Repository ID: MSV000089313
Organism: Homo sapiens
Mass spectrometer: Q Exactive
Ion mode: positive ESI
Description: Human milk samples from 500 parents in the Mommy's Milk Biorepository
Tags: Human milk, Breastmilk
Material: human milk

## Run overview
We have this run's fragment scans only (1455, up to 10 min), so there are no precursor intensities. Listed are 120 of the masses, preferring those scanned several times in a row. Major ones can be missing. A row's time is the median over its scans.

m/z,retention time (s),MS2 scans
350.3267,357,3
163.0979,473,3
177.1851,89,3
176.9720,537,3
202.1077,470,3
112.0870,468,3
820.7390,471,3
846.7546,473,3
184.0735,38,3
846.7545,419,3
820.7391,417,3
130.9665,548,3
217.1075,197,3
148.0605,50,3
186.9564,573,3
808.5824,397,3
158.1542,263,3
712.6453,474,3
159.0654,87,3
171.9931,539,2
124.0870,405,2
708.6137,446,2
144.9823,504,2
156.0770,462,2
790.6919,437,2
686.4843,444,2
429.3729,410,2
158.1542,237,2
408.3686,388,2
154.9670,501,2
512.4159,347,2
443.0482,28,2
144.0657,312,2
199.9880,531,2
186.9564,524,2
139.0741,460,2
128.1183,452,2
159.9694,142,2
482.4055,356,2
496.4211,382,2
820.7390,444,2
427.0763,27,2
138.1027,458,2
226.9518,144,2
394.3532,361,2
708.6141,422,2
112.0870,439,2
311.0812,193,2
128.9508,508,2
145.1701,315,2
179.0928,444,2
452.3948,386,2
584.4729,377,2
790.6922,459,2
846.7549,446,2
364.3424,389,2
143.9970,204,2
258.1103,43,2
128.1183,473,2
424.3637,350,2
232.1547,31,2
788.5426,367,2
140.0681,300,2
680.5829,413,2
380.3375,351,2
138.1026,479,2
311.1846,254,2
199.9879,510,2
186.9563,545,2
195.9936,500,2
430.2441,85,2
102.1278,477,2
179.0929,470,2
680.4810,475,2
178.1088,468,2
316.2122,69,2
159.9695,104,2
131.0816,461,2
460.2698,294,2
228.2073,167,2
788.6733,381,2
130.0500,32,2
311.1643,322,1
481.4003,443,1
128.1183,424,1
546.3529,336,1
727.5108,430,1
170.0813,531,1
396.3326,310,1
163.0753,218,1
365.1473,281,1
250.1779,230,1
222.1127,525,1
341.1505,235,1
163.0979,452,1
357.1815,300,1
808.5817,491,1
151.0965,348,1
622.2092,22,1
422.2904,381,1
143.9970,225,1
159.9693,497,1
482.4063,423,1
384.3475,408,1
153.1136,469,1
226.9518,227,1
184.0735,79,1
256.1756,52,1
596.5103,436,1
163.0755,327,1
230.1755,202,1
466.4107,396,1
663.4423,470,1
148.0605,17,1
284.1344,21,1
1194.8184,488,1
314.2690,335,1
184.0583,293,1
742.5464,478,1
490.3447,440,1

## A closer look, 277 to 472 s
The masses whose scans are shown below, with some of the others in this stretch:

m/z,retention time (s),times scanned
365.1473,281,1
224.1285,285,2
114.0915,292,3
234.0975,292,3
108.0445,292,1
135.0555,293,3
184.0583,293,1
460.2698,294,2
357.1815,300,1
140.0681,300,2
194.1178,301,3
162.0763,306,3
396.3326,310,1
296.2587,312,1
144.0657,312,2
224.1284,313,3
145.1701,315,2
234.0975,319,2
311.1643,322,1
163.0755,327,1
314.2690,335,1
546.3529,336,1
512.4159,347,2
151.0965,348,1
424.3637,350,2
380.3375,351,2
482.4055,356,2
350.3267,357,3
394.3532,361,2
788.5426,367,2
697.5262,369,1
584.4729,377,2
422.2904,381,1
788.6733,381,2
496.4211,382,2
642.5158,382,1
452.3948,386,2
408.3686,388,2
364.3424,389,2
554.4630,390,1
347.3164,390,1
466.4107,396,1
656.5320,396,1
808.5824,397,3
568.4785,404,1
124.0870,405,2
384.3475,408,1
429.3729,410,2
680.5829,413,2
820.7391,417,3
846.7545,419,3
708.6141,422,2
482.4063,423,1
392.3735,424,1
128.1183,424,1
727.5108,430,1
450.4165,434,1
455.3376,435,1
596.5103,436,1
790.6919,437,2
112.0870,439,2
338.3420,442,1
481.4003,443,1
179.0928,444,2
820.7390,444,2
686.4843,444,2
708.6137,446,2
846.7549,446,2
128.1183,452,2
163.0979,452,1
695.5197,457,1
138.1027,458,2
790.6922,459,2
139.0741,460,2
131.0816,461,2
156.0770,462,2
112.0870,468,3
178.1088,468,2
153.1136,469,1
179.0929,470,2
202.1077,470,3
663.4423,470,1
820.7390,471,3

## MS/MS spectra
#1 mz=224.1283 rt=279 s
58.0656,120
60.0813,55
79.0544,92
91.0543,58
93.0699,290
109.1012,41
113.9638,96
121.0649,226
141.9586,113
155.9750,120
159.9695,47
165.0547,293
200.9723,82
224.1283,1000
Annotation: The ion is C12H18NO3+. Estimated probability 1.00.

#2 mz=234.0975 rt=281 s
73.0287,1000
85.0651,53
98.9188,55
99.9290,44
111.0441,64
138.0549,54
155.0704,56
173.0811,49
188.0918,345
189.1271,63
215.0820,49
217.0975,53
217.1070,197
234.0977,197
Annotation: The ion is C9H16NO6+. Estimated probability 0.97.
Candidates for C9H15NO6 [M+H]+, with the chance of each: 2-[bis(2-formyloxyethyl)amino]ethyl formate, O=COCCN(CCOC=O)CCOC=O, p=0.17; 2-[(1-carboxy-2-methylpropyl)amino]butanedioic acid, CC(C)C(NC(CC(=O)O)C(=O)O)C(=O)O, p=0.04; 2-[[(1S)-1-carboxyethyl]amino]hexanedioic acid, CC(NC(CCCC(=O)O)C(=O)O)C(=O)O, p=0.03; something else, p=0.76

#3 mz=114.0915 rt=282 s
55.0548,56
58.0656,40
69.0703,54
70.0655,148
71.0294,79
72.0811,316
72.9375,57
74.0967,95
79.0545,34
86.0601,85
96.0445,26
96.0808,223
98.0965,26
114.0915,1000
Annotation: The ion is C6H12NO+. Estimated probability 1.00.

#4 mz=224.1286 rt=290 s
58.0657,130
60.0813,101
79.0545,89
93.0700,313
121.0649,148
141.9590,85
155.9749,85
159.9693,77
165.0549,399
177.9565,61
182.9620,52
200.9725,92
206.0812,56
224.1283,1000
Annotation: The ion is C12H18NO3+. Estimated probability 1.00.

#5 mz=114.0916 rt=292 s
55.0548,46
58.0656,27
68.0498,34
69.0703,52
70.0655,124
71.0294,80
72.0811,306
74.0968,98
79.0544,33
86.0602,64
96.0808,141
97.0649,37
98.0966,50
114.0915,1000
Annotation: The ion is C6H12NO+. Estimated probability 1.00.

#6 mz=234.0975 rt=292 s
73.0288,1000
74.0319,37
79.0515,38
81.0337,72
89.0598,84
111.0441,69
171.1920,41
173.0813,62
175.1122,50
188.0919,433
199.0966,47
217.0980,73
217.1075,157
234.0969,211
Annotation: The ion is C9H16NO6+. Estimated probability 0.97.
Candidates for C9H15NO6 [M+H]+, with the chance of each: 2-[bis(2-formyloxyethyl)amino]ethyl formate, O=COCCN(CCOC=O)CCOC=O, p=0.17; 2-[(1-carboxy-2-methylpropyl)amino]butanedioic acid, CC(C)C(NC(CC(=O)O)C(=O)O)C(=O)O, p=0.04; 2-[[(1S)-1-carboxyethyl]amino]hexanedioic acid, CC(NC(CCCC(=O)O)C(=O)O)C(=O)O, p=0.03; something else, p=0.76

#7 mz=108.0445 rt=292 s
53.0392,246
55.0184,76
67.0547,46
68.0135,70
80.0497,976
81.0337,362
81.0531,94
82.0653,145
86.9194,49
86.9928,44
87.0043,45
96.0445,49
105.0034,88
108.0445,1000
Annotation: The ion is C6H6NO+. Estimated probability 0.99.
Candidates, with the chance of each: 3-amino-4-hydroxycyclohexa-2,5-dien-1-one, NC1=CC(=O)C=CC1O as [M+H-H2O]+, p=0.18; Pyridine-3-carbaldehyde, O=Cc1cccnc1 as [M+H]+, p=0.05; something else, p=0.77

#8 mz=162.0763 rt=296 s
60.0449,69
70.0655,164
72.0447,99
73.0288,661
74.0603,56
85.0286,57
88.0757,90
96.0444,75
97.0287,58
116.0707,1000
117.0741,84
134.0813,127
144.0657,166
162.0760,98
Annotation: The ion is C6H12NO4+. Estimated probability 1.00.

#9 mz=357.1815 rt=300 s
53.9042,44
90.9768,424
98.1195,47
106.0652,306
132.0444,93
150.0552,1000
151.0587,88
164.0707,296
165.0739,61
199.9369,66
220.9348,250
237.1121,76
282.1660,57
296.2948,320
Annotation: The ion is C20H25N2O4+. Another ion of the same compound would help confirm this. Estimated probability 0.96.

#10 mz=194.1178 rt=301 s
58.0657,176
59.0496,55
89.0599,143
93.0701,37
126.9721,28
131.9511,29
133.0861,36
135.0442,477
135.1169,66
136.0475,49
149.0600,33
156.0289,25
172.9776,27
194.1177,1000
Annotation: The ion is C11H16NO2+. Estimated probability 1.00.
Candidates for C11H16NO2 [M]+, with the chance of each: (4-carboxyphenyl)methyl-trimethylazanium, C[N+](C)(C)Cc1ccc(C(=O)O)cc1, p=0.15; something else, p=0.85

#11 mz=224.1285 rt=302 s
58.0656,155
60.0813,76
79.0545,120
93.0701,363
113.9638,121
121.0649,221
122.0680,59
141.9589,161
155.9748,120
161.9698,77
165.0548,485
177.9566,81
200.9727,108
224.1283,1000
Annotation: The ion is C12H18NO3+. Estimated probability 1.00.

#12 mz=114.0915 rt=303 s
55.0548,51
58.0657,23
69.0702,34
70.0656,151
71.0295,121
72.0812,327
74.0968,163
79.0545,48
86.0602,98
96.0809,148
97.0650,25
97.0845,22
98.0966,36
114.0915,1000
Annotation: The ion is C6H12NO+. Estimated probability 1.00.

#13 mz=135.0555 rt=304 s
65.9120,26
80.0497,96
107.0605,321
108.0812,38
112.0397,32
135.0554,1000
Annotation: Ion C7H7N2O+, likely [M+H]+ of C7H6N2O; structure open. Estimated probability 0.90.
Candidates for C7H6N2O [M+H]+, with the chance of each: 3-(1-methylimidazol-4-yl)prop-2-ynal, Cn1cnc(C#CC=O)c1, p=0.37; 2H-imidazo[1,2-a]pyridin-3-one, O=C1CN=C2C=CC=CN12, p=0.06; something else, p=0.57

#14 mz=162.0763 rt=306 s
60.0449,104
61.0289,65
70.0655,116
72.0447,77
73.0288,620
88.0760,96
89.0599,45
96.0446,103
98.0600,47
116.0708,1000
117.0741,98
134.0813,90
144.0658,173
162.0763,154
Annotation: The ion is C6H12NO4+. Estimated probability 1.00.

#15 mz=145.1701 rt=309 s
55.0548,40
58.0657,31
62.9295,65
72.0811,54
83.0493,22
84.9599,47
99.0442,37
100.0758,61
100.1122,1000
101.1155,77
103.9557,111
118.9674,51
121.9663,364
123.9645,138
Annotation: Ion C8H21N2+, likely [M+H]+ of C8H20N2; structure open. Estimated probability 0.91. Likely class: Organonitrogen compounds.
Candidates for C8H20N2 [M+H]+, with the chance of each: N,N'-diethylbutane-1,4-diamine, CCNCCCCNCC, p=0.32; something else, p=0.68

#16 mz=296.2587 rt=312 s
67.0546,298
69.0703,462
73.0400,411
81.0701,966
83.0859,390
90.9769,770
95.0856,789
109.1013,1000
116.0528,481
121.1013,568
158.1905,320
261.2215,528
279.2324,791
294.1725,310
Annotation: The ion is C18H34NO2+. Estimated probability 1.00. Likely class: Fatty Acyls.

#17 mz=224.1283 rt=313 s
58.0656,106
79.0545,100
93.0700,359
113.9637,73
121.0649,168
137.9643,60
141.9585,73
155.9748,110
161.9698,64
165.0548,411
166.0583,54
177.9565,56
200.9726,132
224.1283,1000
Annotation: The ion is C12H18NO3+. Estimated probability 1.00.

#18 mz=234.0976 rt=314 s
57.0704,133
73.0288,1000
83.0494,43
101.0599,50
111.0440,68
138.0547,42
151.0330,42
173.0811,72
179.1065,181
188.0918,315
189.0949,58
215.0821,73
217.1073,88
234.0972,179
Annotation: The ion is C9H16NO6+. Estimated probability 0.97.
Candidates for C9H15NO6 [M+H]+, with the chance of each: 2-[bis(2-formyloxyethyl)amino]ethyl formate, O=COCCN(CCOC=O)CCOC=O, p=0.16; 2-[(1-carboxy-2-methylpropyl)amino]butanedioic acid, CC(C)C(NC(CC(=O)O)C(=O)O)C(=O)O, p=0.04; 2-[[(1S)-1-carboxyethyl]amino]hexanedioic acid, CC(NC(CCCC(=O)O)C(=O)O)C(=O)O, p=0.03; something else, p=0.77

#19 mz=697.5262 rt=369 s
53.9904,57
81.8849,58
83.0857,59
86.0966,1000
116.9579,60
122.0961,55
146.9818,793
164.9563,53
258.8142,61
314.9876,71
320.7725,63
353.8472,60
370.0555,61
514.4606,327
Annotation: Lipid SM 32:1;O2 (C37H75N2O6P, [M+Na]+); chains and positions are not fixed. Estimated probability 0.93.

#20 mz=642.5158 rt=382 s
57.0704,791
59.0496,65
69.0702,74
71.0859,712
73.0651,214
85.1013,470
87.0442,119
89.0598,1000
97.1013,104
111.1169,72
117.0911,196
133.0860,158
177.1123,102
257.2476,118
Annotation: Ion C33H72NO10+, likely [M+NH4]+ of C33H68O10; structure open. Estimated probability 0.95. Likely class: Organooxygen compounds.

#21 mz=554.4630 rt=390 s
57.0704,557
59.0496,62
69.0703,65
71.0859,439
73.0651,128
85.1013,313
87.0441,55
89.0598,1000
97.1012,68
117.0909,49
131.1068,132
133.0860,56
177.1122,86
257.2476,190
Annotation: Level 3: related to the [M+NH4]+ ion of Polidocanol, CCCCCCCCCCCCOCCOCCOCCOCCOCCOCCOCCOCCOCCO, with -CH2O2 (-46.0055 Da). That gives C29H60O8 ([M+NH4]+). The link is tentative.

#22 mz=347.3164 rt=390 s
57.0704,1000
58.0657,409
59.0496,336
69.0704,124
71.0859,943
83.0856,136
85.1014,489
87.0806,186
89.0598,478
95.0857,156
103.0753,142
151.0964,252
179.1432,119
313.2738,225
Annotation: Ion C20H43O4+, likely [M+H]+ of C20H42O4; structure open. Estimated probability 0.95. Likely class: Organooxygen compounds.

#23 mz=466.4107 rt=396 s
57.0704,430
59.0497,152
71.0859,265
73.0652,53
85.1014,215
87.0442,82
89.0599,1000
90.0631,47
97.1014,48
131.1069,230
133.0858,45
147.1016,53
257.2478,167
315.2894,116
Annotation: Ion C25H56NO6+, likely [M+NH4]+ of C25H52O6; structure open. Estimated probability 0.91. Likely class: Organooxygen compounds.
Candidates for C25H52O6 [M+NH4]+, with the chance of each: CCCCCCCCCCCCOCCOCCOCC(C)OCC(C)OCC(C)O (in silico), p=0.11; CCCCCCCCCCCCOCC(C)OCC(C)OCC(C)OCCOCCO, p=0.06; something else, p=0.83

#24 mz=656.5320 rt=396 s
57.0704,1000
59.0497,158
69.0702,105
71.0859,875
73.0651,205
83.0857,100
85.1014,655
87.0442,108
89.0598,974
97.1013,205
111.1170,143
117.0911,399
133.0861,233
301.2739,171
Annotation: Ion C34H74NO10+, likely [M+NH4]+ of C34H70O10; structure open. Estimated probability 0.96. Likely class: Organooxygen compounds.
Candidates for C34H70O10 [M+NH4]+, with the chance of each: CCCCCCCCCCCCOCC(C)OCC(C)OCC(C)OCC(C)OCCOCCOCCOCCOCCO, p=0.26; CCCCCCCCCCCCCOCC(C)OCC(C)OCC(C)OCCOCCOCCOCCOCCOCCO, p=0.06; something else, p=0.68

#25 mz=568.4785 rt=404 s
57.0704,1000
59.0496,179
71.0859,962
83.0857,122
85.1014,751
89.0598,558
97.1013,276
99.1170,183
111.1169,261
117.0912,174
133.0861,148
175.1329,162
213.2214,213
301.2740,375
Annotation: Ion C30H66NO8+, likely [M+NH4]+ of C30H62O8; structure open. Estimated probability 0.99. Likely class: Organooxygen compounds.

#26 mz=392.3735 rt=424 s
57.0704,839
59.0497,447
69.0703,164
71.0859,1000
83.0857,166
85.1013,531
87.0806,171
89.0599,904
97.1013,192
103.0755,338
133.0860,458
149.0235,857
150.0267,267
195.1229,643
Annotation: Ion C22H50NO4+, likely [M+NH4]+ of C22H46O4; structure open. Estimated probability 0.90.
Candidates for C22H46O4 [M+NH4]+, with the chance of each: 2-[2-(2-hexadecoxyethoxy)ethoxy]ethanol, CCCCCCCCCCCCCCCCOCCOCCOCCO, p=0.52; 2-[2-[2-(2-hexyldecoxy)ethoxy]ethoxy]ethanol, CCCCCCCCC(CCCCCC)COCCOCCOCCO, p=0.04; CC(C)CCCCCCCCCCCCCOCCOCCOCCO (in silico), p=0.03; something else, p=0.41

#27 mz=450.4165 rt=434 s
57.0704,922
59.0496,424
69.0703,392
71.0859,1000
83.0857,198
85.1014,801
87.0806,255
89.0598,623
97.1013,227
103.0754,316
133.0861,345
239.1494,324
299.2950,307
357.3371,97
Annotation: Ion C25H56NO5+, likely [M+NH4]+ of C25H52O5; structure open. Estimated probability 0.89.
Candidates for C25H52O5 [M+NH4]+, with the chance of each: CCCCCCCCCCCCCOCC(C)OCC(C)OCC(C)OCC(C)O (in silico), p=0.19; something else, p=0.81

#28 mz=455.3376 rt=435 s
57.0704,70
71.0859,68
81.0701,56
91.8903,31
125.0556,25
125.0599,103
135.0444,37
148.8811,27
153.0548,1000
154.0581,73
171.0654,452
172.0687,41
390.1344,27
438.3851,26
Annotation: The ion is C26H47O6+. Another ion of the same compound would help confirm this. Estimated probability 0.93.

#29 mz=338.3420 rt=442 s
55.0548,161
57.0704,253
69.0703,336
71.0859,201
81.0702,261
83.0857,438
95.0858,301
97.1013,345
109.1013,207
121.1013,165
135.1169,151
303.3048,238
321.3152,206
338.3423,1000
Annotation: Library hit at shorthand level: FA 22:1 amide | C22H43NO | [M+H]+. Class: fatty acid amide.

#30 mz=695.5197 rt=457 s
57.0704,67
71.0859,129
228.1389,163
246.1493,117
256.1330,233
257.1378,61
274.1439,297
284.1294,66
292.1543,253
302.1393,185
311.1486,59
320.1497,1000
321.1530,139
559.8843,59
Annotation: Fragments with one fitting formula: 71.0859 C5H11+, 57.0704 C4H9+. Formula: undetermined. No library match.

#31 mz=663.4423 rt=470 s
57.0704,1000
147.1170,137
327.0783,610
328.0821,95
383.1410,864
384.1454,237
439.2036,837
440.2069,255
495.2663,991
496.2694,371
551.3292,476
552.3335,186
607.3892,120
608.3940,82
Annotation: Fragments with one fitting formula: 147.1170 C11H15+, 57.0704 C4H9+. Formula: undetermined. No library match.

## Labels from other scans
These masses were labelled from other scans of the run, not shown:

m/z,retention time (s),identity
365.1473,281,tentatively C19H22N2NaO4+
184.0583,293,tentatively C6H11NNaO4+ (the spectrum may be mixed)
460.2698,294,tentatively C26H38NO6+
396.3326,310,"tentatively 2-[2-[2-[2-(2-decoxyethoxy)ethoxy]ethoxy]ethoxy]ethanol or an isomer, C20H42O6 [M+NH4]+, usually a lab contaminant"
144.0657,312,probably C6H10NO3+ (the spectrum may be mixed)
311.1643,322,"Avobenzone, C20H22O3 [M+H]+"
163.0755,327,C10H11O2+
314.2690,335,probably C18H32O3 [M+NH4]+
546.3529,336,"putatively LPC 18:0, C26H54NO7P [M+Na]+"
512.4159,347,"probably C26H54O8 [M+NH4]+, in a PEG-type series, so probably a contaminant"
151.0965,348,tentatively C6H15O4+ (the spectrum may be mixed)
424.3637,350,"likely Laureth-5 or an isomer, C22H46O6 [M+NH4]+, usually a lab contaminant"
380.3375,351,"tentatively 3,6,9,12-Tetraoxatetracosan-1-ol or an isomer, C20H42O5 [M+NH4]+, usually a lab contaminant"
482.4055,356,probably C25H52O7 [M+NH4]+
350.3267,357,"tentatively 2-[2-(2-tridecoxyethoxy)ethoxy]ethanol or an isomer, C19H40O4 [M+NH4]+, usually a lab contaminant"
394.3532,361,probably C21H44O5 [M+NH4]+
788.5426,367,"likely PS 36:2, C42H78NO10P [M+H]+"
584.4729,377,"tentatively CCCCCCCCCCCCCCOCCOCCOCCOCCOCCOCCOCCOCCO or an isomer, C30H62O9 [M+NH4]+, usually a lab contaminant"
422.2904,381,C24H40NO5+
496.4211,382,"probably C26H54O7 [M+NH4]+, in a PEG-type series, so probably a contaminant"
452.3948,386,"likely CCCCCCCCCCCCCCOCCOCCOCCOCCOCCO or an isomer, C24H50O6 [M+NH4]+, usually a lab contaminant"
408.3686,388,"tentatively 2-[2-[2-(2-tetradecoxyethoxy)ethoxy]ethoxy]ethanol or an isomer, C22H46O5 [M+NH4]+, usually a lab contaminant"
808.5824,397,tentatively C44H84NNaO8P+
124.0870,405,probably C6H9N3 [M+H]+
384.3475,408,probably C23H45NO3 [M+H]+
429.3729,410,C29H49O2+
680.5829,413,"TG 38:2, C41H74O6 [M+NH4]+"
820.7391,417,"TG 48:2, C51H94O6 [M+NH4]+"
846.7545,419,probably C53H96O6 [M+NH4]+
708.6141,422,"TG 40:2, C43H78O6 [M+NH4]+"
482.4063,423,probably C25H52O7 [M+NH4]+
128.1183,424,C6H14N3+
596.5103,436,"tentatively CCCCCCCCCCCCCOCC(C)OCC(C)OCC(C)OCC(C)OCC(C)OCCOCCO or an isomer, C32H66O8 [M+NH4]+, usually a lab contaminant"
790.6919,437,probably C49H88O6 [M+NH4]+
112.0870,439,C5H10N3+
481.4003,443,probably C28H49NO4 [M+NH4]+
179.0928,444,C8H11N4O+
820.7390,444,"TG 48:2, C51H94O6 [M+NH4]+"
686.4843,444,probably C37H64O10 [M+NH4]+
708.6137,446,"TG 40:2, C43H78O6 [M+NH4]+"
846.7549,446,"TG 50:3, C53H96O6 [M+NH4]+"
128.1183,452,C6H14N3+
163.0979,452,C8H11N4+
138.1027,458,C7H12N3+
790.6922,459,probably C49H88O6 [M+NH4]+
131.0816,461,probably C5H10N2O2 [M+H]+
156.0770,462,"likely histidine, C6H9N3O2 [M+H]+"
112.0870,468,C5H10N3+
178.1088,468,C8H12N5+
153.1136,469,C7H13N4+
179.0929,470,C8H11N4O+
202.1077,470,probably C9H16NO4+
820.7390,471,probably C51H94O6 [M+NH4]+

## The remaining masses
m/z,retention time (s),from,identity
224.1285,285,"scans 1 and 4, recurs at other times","C12H18NO3+ (perhaps background, or a peak's tail)"
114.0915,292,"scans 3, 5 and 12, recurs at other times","C6H12NO+ (perhaps background, or a peak's tail)"
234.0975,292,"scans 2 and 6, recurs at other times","C9H16NO6+ (perhaps background, or a peak's tail)"
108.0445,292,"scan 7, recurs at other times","C6H6NO+ (perhaps background, or a peak's tail)"
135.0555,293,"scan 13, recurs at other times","probably C7H6N2O [M+H]+ (perhaps background, or a peak's tail)"
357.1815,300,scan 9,probably C20H25N2O4+
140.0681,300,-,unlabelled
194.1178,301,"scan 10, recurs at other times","C11H16NO2+ (perhaps background, or a peak's tail)"
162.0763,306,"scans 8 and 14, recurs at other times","C6H12NO4+ (perhaps background, or a peak's tail)"
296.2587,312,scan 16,C18H34NO2+
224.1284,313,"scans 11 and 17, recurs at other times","C12H18NO3+ (perhaps background, or a peak's tail)"
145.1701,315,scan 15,probably C8H20N2 [M+H]+
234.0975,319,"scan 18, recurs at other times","C9H16NO6+ (perhaps background, or a peak's tail)"
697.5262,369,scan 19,"SM 32:1;O2, C37H75N2O6P [M+Na]+"
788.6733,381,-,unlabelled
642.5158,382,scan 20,"probably C33H68O10 [M+NH4]+, in a PEG-type series, so probably a contaminant"
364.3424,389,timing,probably [M+NH4]+ of the molecule that gives 347.3164 (C20H42O4)
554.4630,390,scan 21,"probably C29H60O8 [M+NH4]+, in a PEG-type series, so probably a contaminant"
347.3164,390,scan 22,probably C20H42O4 [M+H]+
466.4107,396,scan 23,"probably C25H52O6 [M+NH4]+, in a PEG-type series, so probably a contaminant"
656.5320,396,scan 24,"probably C34H70O10 [M+NH4]+, in a PEG-type series, so probably a contaminant"
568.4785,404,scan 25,"probably C30H62O8 [M+NH4]+, in a PEG-type series, so probably a contaminant"
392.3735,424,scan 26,"probably C22H46O4 [M+NH4]+, in a PEG-type series, so probably a contaminant"
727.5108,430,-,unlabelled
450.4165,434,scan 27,"probably C25H52O5 [M+NH4]+, in a PEG-type series, so probably a contaminant"
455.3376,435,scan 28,probably C26H47O6+
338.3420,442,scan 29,"putatively FA 22:1 amide, C22H43NO [M+H]+, usually a lab contaminant"
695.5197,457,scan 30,unlabelled
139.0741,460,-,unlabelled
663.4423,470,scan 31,unlabelled

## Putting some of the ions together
- At 390 s, 2 masses probably come from one molecule, C20H42O4: 347.3164 [M+H]+ and 364.3424 [M+NH4]+.